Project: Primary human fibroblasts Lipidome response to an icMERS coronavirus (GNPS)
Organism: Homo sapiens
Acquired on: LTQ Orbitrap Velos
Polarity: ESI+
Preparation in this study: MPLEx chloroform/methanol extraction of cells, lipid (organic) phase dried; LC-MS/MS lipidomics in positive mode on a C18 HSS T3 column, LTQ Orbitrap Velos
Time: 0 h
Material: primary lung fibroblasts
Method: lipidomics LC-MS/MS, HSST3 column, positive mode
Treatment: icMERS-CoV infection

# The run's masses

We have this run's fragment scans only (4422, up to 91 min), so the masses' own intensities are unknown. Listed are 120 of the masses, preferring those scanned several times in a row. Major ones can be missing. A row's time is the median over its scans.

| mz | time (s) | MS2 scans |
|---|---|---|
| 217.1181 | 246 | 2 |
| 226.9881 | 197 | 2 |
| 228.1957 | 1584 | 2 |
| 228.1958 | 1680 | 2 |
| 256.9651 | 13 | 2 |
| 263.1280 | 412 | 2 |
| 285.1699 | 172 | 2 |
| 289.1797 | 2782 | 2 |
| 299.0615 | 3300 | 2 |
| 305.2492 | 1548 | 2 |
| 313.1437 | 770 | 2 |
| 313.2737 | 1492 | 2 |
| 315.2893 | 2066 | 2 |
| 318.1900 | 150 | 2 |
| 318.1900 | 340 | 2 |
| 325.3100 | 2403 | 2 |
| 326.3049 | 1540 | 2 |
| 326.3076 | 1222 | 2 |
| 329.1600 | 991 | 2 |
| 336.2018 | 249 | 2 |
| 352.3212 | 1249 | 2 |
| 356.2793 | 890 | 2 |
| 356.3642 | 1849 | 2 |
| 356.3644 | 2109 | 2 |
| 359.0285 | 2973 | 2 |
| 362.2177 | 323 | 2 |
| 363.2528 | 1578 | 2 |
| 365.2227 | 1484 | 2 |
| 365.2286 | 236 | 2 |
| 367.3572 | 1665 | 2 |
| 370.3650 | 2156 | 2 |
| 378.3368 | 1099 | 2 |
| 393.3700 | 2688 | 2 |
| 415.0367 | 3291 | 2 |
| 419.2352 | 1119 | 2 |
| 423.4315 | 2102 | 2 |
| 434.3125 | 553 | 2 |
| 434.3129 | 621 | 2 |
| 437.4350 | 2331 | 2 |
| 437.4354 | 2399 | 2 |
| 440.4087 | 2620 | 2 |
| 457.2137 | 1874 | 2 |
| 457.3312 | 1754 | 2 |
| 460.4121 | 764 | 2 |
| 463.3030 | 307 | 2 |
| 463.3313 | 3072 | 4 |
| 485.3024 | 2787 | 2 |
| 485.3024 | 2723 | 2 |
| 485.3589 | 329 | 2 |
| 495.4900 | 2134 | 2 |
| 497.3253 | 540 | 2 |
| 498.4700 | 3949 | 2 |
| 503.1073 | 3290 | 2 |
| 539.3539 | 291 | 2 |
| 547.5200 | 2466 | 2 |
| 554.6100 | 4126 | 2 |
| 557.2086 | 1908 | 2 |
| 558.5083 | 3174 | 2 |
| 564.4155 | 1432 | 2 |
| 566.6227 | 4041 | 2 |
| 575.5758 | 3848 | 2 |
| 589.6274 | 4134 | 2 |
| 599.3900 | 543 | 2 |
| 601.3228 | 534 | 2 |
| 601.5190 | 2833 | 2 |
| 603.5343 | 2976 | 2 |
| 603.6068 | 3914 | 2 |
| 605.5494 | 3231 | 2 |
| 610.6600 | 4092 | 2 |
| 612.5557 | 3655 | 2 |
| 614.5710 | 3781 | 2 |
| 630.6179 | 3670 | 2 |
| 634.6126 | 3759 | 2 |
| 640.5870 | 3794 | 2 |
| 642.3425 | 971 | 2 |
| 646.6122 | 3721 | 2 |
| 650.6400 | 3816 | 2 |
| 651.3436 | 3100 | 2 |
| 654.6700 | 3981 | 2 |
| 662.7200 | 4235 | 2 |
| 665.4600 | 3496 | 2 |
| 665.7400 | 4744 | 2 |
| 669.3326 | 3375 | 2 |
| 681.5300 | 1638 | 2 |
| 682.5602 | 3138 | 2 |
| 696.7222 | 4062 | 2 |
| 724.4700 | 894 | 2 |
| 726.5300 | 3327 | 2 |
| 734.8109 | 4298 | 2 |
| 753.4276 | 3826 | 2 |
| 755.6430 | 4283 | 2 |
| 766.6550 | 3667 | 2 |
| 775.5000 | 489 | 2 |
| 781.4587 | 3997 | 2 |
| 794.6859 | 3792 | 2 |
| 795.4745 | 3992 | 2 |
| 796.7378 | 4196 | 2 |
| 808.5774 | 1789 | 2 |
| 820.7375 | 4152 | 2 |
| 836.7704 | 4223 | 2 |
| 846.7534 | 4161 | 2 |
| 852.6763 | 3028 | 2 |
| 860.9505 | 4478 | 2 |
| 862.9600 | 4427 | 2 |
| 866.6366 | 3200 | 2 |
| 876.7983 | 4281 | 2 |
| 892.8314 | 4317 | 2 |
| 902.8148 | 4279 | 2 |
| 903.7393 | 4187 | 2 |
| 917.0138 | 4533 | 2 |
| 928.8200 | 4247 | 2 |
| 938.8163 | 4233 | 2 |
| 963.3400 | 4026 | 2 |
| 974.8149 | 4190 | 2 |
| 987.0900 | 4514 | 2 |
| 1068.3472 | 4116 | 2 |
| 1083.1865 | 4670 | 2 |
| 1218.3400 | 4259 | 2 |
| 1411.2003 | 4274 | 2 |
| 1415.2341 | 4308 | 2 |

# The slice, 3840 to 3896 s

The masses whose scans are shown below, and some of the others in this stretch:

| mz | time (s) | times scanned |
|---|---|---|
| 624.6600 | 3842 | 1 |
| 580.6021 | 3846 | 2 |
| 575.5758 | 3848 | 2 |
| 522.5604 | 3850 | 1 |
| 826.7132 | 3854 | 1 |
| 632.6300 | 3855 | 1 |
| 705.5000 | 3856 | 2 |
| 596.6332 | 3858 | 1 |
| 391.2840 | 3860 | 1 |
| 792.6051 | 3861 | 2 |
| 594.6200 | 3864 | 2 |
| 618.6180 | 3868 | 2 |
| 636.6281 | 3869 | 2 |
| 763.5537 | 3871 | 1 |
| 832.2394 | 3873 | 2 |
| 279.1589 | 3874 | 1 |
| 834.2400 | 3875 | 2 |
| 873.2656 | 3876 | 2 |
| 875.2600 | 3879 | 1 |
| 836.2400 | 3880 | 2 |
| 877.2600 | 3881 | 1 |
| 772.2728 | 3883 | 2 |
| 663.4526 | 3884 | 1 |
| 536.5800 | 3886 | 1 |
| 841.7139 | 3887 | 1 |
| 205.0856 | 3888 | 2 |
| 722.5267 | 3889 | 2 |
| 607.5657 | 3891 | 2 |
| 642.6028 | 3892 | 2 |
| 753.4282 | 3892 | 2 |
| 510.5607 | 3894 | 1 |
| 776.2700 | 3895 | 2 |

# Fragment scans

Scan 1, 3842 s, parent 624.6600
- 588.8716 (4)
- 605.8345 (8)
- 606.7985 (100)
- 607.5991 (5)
Tentative composition C41H86NO2+. This scan alone may not settle the call.

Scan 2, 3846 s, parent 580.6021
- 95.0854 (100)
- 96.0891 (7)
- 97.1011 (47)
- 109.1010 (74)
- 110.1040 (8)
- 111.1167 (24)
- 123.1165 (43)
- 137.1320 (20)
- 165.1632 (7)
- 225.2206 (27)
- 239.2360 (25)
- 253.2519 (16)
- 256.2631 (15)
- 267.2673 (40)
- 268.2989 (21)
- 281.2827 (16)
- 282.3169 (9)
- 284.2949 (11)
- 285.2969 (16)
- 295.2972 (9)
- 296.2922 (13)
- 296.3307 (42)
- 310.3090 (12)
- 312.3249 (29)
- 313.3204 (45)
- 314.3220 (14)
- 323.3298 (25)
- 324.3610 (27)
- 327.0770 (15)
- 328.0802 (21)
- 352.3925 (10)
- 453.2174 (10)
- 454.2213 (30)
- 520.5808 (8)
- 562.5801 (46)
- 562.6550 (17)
C38H78NO2+; most likely C38H77NO2 as [M+H]+. No structure assigned. This scan alone may not settle the call.
Fragment ions:
95.0854 = C7H11+
97.1011 = C7H13+
109.1010 = C8H13+
111.1167 = C8H15+
123.1165 = C9H15+
137.1320 = C10H17+
165.1632 = C12H21+
225.2206 = C15H29O+
239.2360 = C16H31O+
253.2519 = C17H33O+
256.2631 = C16H34NO+
267.2673 = C18H35O+
268.2989 = C18H38N+
281.2827 = C19H37O+
284.2949 = C18H38NO+
295.2972 = C20H39O+
296.2922 = C19H38NO+
296.3307 = C20H42N+
310.3090 = C20H40NO+
312.3249 = C20H42NO+
323.3298 = C22H43O+
324.3610 = C22H46N+
352.3925 = C24H50N+
520.5808 = C36H74N+ (loss of C2H4O2)

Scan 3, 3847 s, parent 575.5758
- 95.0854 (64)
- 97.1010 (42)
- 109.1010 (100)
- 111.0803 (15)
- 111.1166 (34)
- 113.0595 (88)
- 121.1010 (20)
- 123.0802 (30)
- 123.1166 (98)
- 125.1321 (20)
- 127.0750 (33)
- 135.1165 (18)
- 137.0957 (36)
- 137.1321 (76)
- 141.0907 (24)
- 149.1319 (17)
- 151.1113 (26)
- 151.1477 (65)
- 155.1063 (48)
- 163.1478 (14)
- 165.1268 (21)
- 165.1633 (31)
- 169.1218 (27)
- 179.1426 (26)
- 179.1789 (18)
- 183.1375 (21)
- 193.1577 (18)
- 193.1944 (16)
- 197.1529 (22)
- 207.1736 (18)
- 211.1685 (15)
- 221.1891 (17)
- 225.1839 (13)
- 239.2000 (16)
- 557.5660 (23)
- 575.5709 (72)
Tentative composition C39H75O2+.
Fragment ions:
95.0854 = C7H11+
97.1010 = C7H13+
109.1010 = C8H13+
111.0803 = C7H11O+
111.1166 = C8H15+
113.0595 = C6H9O2+
121.1010 = C9H13+
123.0802 = C8H11O+
123.1166 = C9H15+
125.1321 = C9H17+
127.0750 = C7H11O2+
135.1165 = C10H15+
137.0957 = C9H13O+
137.1321 = C10H17+
141.0907 = C8H13O2+
149.1319 = C11H17+
151.1113 = C10H15O+
151.1477 = C11H19+
155.1063 = C9H15O2+
163.1478 = C12H19+
165.1268 = C11H17O+
165.1633 = C12H21+
169.1218 = C10H17O2+
179.1426 = C12H19O+
179.1789 = C13H23+
183.1375 = C11H19O2+
193.1577 = C13H21O+
193.1944 = C14H25+
197.1529 = C12H21O2+
207.1736 = C14H23O+
211.1685 = C13H23O2+
221.1891 = C15H25O+
225.1839 = C14H25O2+
239.2000 = C15H27O2+
557.5660 = C39H73O+ (loss of H2O)
575.5709 = precursor

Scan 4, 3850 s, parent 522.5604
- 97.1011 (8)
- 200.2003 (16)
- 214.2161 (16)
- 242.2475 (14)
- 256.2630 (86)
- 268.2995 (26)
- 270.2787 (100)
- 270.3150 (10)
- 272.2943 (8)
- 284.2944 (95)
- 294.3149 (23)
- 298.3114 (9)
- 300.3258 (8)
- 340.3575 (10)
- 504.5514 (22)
Tentatively N-heptadecyloctadecanamide, CCCCCCCCCCCCCCCCCNC(=O)CCCCCCCCCCCCCCCCC or a related isomer (C35H71NO, [M+H]+).
Chance of each structure for C35H71NO [M+H]+:
N-heptadecyloctadecanamide, CCCCCCCCCCCCCCCCCNC(=O)CCCCCCCCCCCCCCCCC: 0.23
CCCCCCCCCCCCCCCCCCCNC(=O)CCCCCCCCCCCCCCC (in silico): 0.13
N-octadecylheptadecanamide, CCCCCCCCCCCCCCCCCCNC(=O)CCCCCCCCCCCCCCCC: 0.03
none of these: 0.61
Fragment ions:
97.1011 = C7H13+
200.2003 = C12H26NO+
214.2161 = C13H28NO+
242.2475 = C15H32NO+
256.2630 = C16H34NO+
268.2995 = C18H38N+
270.2787 = C17H36NO+
270.3150 = C18H40N+
272.2943 = C17H38NO+
284.2944 = C18H38NO+
294.3149 = C20H40N+
298.3114 = C19H40NO+
300.3258 = C19H42NO+
340.3575 = C22H46NO+ (loss of C13H26)
504.5514 = C35H70N+ (loss of H2O)

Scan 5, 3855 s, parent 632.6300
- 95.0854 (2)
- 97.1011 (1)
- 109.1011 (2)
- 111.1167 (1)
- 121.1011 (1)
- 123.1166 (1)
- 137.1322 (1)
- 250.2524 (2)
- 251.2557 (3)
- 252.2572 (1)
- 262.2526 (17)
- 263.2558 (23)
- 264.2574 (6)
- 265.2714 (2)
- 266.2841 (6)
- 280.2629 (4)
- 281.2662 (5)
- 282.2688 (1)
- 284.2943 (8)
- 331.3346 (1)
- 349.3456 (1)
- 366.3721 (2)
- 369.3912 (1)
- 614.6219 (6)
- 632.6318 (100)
Fragments with one fitting formula: 123.1166 C9H15+, 109.1011 C8H13+, 97.1011 C7H13+, 95.0854 C7H11+.

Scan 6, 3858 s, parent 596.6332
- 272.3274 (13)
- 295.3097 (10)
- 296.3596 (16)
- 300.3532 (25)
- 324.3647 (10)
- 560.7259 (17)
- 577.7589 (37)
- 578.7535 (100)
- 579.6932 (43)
Tentative composition C39H82NO2+.

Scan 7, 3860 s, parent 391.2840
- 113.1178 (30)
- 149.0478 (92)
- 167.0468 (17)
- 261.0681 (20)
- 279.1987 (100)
Reads as siloxane background ion. This scan alone may not settle the call.

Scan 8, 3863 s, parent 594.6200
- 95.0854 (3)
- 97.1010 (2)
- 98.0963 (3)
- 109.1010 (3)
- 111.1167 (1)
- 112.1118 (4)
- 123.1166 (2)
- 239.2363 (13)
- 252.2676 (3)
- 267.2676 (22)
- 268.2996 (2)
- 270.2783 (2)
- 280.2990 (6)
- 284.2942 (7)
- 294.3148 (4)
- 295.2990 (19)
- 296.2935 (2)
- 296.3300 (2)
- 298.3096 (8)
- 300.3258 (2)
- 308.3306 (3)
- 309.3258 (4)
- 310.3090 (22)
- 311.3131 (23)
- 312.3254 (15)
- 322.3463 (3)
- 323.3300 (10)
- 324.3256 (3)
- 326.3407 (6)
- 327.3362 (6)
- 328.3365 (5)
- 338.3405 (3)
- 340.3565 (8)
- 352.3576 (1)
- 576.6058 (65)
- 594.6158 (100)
Tentative composition C39H80NO2+. This scan alone may not settle the call.
Fragment ions:
95.0854 = C7H11+
98.0963 = C6H12N+
112.1118 = C7H14N+
239.2363 = C16H31O+
267.2676 = C18H35O+
280.2990 = C19H38N+
284.2942 = C18H38NO+
294.3148 = C20H40N+
295.2990 = C20H39O+
298.3096 = C19H40NO+
308.3306 = C21H42N+
310.3090 = C20H40NO+
312.3254 = C20H42NO+
323.3300 = C22H43O+
324.3256 = C21H42NO+
326.3407 = C21H44NO+
338.3405 = C22H44NO+
340.3565 = C22H46NO+
576.6058 = C39H78NO+ (loss of H2O)
594.6158 = precursor

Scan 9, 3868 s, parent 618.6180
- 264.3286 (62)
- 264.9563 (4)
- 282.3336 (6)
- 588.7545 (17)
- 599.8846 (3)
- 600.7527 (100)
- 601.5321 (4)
Composition C41H80NO2+; not identified further. This scan alone may not settle the call. Much of the strong signal is not assigned to this ion.

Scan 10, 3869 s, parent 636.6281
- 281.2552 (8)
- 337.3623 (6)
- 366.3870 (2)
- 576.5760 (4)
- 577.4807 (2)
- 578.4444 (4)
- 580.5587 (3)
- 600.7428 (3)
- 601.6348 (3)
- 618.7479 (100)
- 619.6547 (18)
Tentative composition C41H82NO3+.

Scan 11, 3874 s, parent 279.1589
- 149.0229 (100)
Tentatively Dibutyl phthalate, CCCCOC(=O)c1ccccc1C(=O)OCCCC or a related isomer (C16H22O4, [M+H]+). Likely class: Benzene and substituted derivatives.
Fragment ions:
149.0229 = C8H5O3+ (loss of C8H18O)

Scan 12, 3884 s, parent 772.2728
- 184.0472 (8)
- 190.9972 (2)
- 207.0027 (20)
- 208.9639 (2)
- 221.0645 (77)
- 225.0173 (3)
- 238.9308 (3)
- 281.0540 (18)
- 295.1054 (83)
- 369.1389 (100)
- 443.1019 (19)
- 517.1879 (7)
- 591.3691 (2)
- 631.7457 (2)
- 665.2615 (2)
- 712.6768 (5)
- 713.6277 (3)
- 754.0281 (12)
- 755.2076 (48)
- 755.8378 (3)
Reads as siloxane background ion. This scan alone may not settle the call.

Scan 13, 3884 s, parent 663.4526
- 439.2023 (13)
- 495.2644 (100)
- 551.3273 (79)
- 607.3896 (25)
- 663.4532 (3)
Likely Tris(2,4-di-tert-butylphenyl)phosphate, CC(C)(C)c1ccc(OP(=O)(Oc2ccc(C(C)(C)C)cc2C(C)(C)C)Oc2ccc(C(C)(C)C)cc2C(C)(C)C)c(C(C)(C)C)c1 or a close isomer (C42H63O4P, [M+H]+).
Chance of each structure for C42H63O4P [M+H]+:
Tris(2,4-di-tert-butylphenyl)phosphate, CC(C)(C)c1ccc(OP(=O)(Oc2ccc(C(C)(C)C)cc2C(C)(C)C)Oc2ccc(C(C)(C)C)cc2C(C)(C)C)c(C(C)(C)C)c1: 0.40
tris(3,5-ditert-butylphenyl) phosphate, CC(C)(C)c1cc(OP(=O)(Oc2cc(C(C)(C)C)cc(C(C)(C)C)c2)Oc2cc(C(C)(C)C)cc(C(C)(C)C)c2)cc(C(C)(C)C)c1: 0.04
none of these: 0.56
Fragment ions:
439.2023 = C26H32O4P+
495.2644 = C30H40O4P+ (loss of C12H24)
551.3273 = C34H48O4P+ (loss of C8H16)
607.3896 = C38H56O4P+ (loss of C4H8)
663.4532 = precursor

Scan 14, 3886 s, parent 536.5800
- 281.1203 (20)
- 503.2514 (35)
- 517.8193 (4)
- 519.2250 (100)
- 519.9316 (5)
Tentative composition C36H74NO+. This scan alone may not settle the call.

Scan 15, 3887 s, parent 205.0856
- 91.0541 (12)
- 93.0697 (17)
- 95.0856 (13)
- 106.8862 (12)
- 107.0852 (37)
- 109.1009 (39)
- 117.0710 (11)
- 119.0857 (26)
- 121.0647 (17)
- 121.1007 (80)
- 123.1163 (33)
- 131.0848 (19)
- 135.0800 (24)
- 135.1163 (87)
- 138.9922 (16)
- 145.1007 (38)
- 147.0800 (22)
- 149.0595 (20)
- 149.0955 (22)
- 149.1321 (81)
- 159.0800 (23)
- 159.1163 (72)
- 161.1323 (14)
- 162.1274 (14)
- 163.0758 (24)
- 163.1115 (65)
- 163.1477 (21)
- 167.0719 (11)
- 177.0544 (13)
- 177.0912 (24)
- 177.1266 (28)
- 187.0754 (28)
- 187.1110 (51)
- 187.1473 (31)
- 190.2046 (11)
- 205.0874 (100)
Composition C12H13O3+; not identified further. This scan alone may not settle the call.

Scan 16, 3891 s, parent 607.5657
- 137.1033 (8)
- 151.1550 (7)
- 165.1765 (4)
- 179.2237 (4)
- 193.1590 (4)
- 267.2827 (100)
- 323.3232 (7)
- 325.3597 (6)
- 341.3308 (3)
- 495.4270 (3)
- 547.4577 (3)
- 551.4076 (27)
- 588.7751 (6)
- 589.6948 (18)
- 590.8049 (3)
Composition C39H75O4+; not identified further. This scan alone may not settle the call.

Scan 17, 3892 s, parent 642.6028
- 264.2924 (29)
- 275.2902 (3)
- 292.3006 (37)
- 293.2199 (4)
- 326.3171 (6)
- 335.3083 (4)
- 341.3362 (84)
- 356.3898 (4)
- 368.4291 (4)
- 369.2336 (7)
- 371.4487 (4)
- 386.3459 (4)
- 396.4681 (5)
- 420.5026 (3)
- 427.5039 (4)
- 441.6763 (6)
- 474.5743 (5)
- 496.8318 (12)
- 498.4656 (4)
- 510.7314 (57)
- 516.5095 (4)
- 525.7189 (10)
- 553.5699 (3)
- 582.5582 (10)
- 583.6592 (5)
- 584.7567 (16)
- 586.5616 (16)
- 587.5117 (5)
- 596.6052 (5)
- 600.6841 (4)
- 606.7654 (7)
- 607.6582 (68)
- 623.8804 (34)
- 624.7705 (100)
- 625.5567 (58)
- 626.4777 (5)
Tentative composition C39H80NO5+.

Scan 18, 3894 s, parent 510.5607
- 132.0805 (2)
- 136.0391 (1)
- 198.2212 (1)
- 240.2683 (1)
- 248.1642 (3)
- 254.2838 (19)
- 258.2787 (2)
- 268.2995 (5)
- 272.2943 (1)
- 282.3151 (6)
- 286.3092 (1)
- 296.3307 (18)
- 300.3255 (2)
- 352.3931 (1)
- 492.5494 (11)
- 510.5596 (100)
Composition C34H72NO+; not identified further. Likely class: Organonitrogen compounds.
Fragment ions:
198.2212 = C13H28N+
254.2838 = C17H36N+
258.2787 = C16H36NO+
268.2995 = C18H38N+
282.3151 = C19H40N+
296.3307 = C20H42N+
300.3255 = C19H42NO+
352.3931 = C24H50N+ (loss of C10H22O)
492.5494 = C34H70N+ (loss of H2O)
510.5596 = precursor

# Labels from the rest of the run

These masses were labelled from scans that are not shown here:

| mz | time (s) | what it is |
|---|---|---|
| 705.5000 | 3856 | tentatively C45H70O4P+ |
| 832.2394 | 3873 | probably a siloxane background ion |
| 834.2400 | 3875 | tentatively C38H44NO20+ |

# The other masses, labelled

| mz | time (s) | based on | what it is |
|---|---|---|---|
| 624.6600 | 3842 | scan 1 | tentatively C41H86NO2+ |
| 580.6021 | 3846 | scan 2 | probably C38H77NO2 [M+H]+ |
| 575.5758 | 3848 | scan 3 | tentatively C39H75O2+ |
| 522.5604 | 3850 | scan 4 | tentatively N-heptadecyloctadecanamide or an isomer, C35H71NO [M+H]+, usually a lab contaminant |
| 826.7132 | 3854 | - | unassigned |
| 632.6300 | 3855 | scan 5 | unassigned |
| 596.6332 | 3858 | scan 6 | tentatively C39H82NO2+ |
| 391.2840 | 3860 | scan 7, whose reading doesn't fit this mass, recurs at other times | unassigned (perhaps background, or a peak's tail) |
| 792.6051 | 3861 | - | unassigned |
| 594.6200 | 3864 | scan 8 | tentatively C39H80NO2+ |
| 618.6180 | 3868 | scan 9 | probably C41H80NO2+ (the spectrum may be mixed) |
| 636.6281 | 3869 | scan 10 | tentatively C41H82NO3+ |
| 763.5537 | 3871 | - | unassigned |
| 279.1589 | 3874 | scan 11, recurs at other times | tentatively Dibutyl phthalate or an isomer, C16H22O4 [M+H]+, usually a lab contaminant (perhaps background, or a peak's tail) |
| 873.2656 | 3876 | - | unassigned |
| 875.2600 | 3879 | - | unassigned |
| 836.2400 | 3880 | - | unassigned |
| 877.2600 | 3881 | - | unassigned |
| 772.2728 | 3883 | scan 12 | probably a siloxane background ion |
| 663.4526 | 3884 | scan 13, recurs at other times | likely Tris(2,4-di-tert-butylphenyl)phosphate or an isomer, C42H63O4P [M+H]+, usually a lab contaminant (perhaps background, or a peak's tail) |
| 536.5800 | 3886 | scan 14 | tentatively C36H74NO+ |
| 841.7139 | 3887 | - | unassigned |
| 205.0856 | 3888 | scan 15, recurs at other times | probably C12H13O3+ (perhaps background, or a peak's tail) |
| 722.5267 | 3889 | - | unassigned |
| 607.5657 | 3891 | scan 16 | probably C39H75O4+ |
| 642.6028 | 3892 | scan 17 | tentatively C39H80NO5+ |
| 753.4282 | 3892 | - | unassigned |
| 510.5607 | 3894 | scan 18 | C34H72NO+ |
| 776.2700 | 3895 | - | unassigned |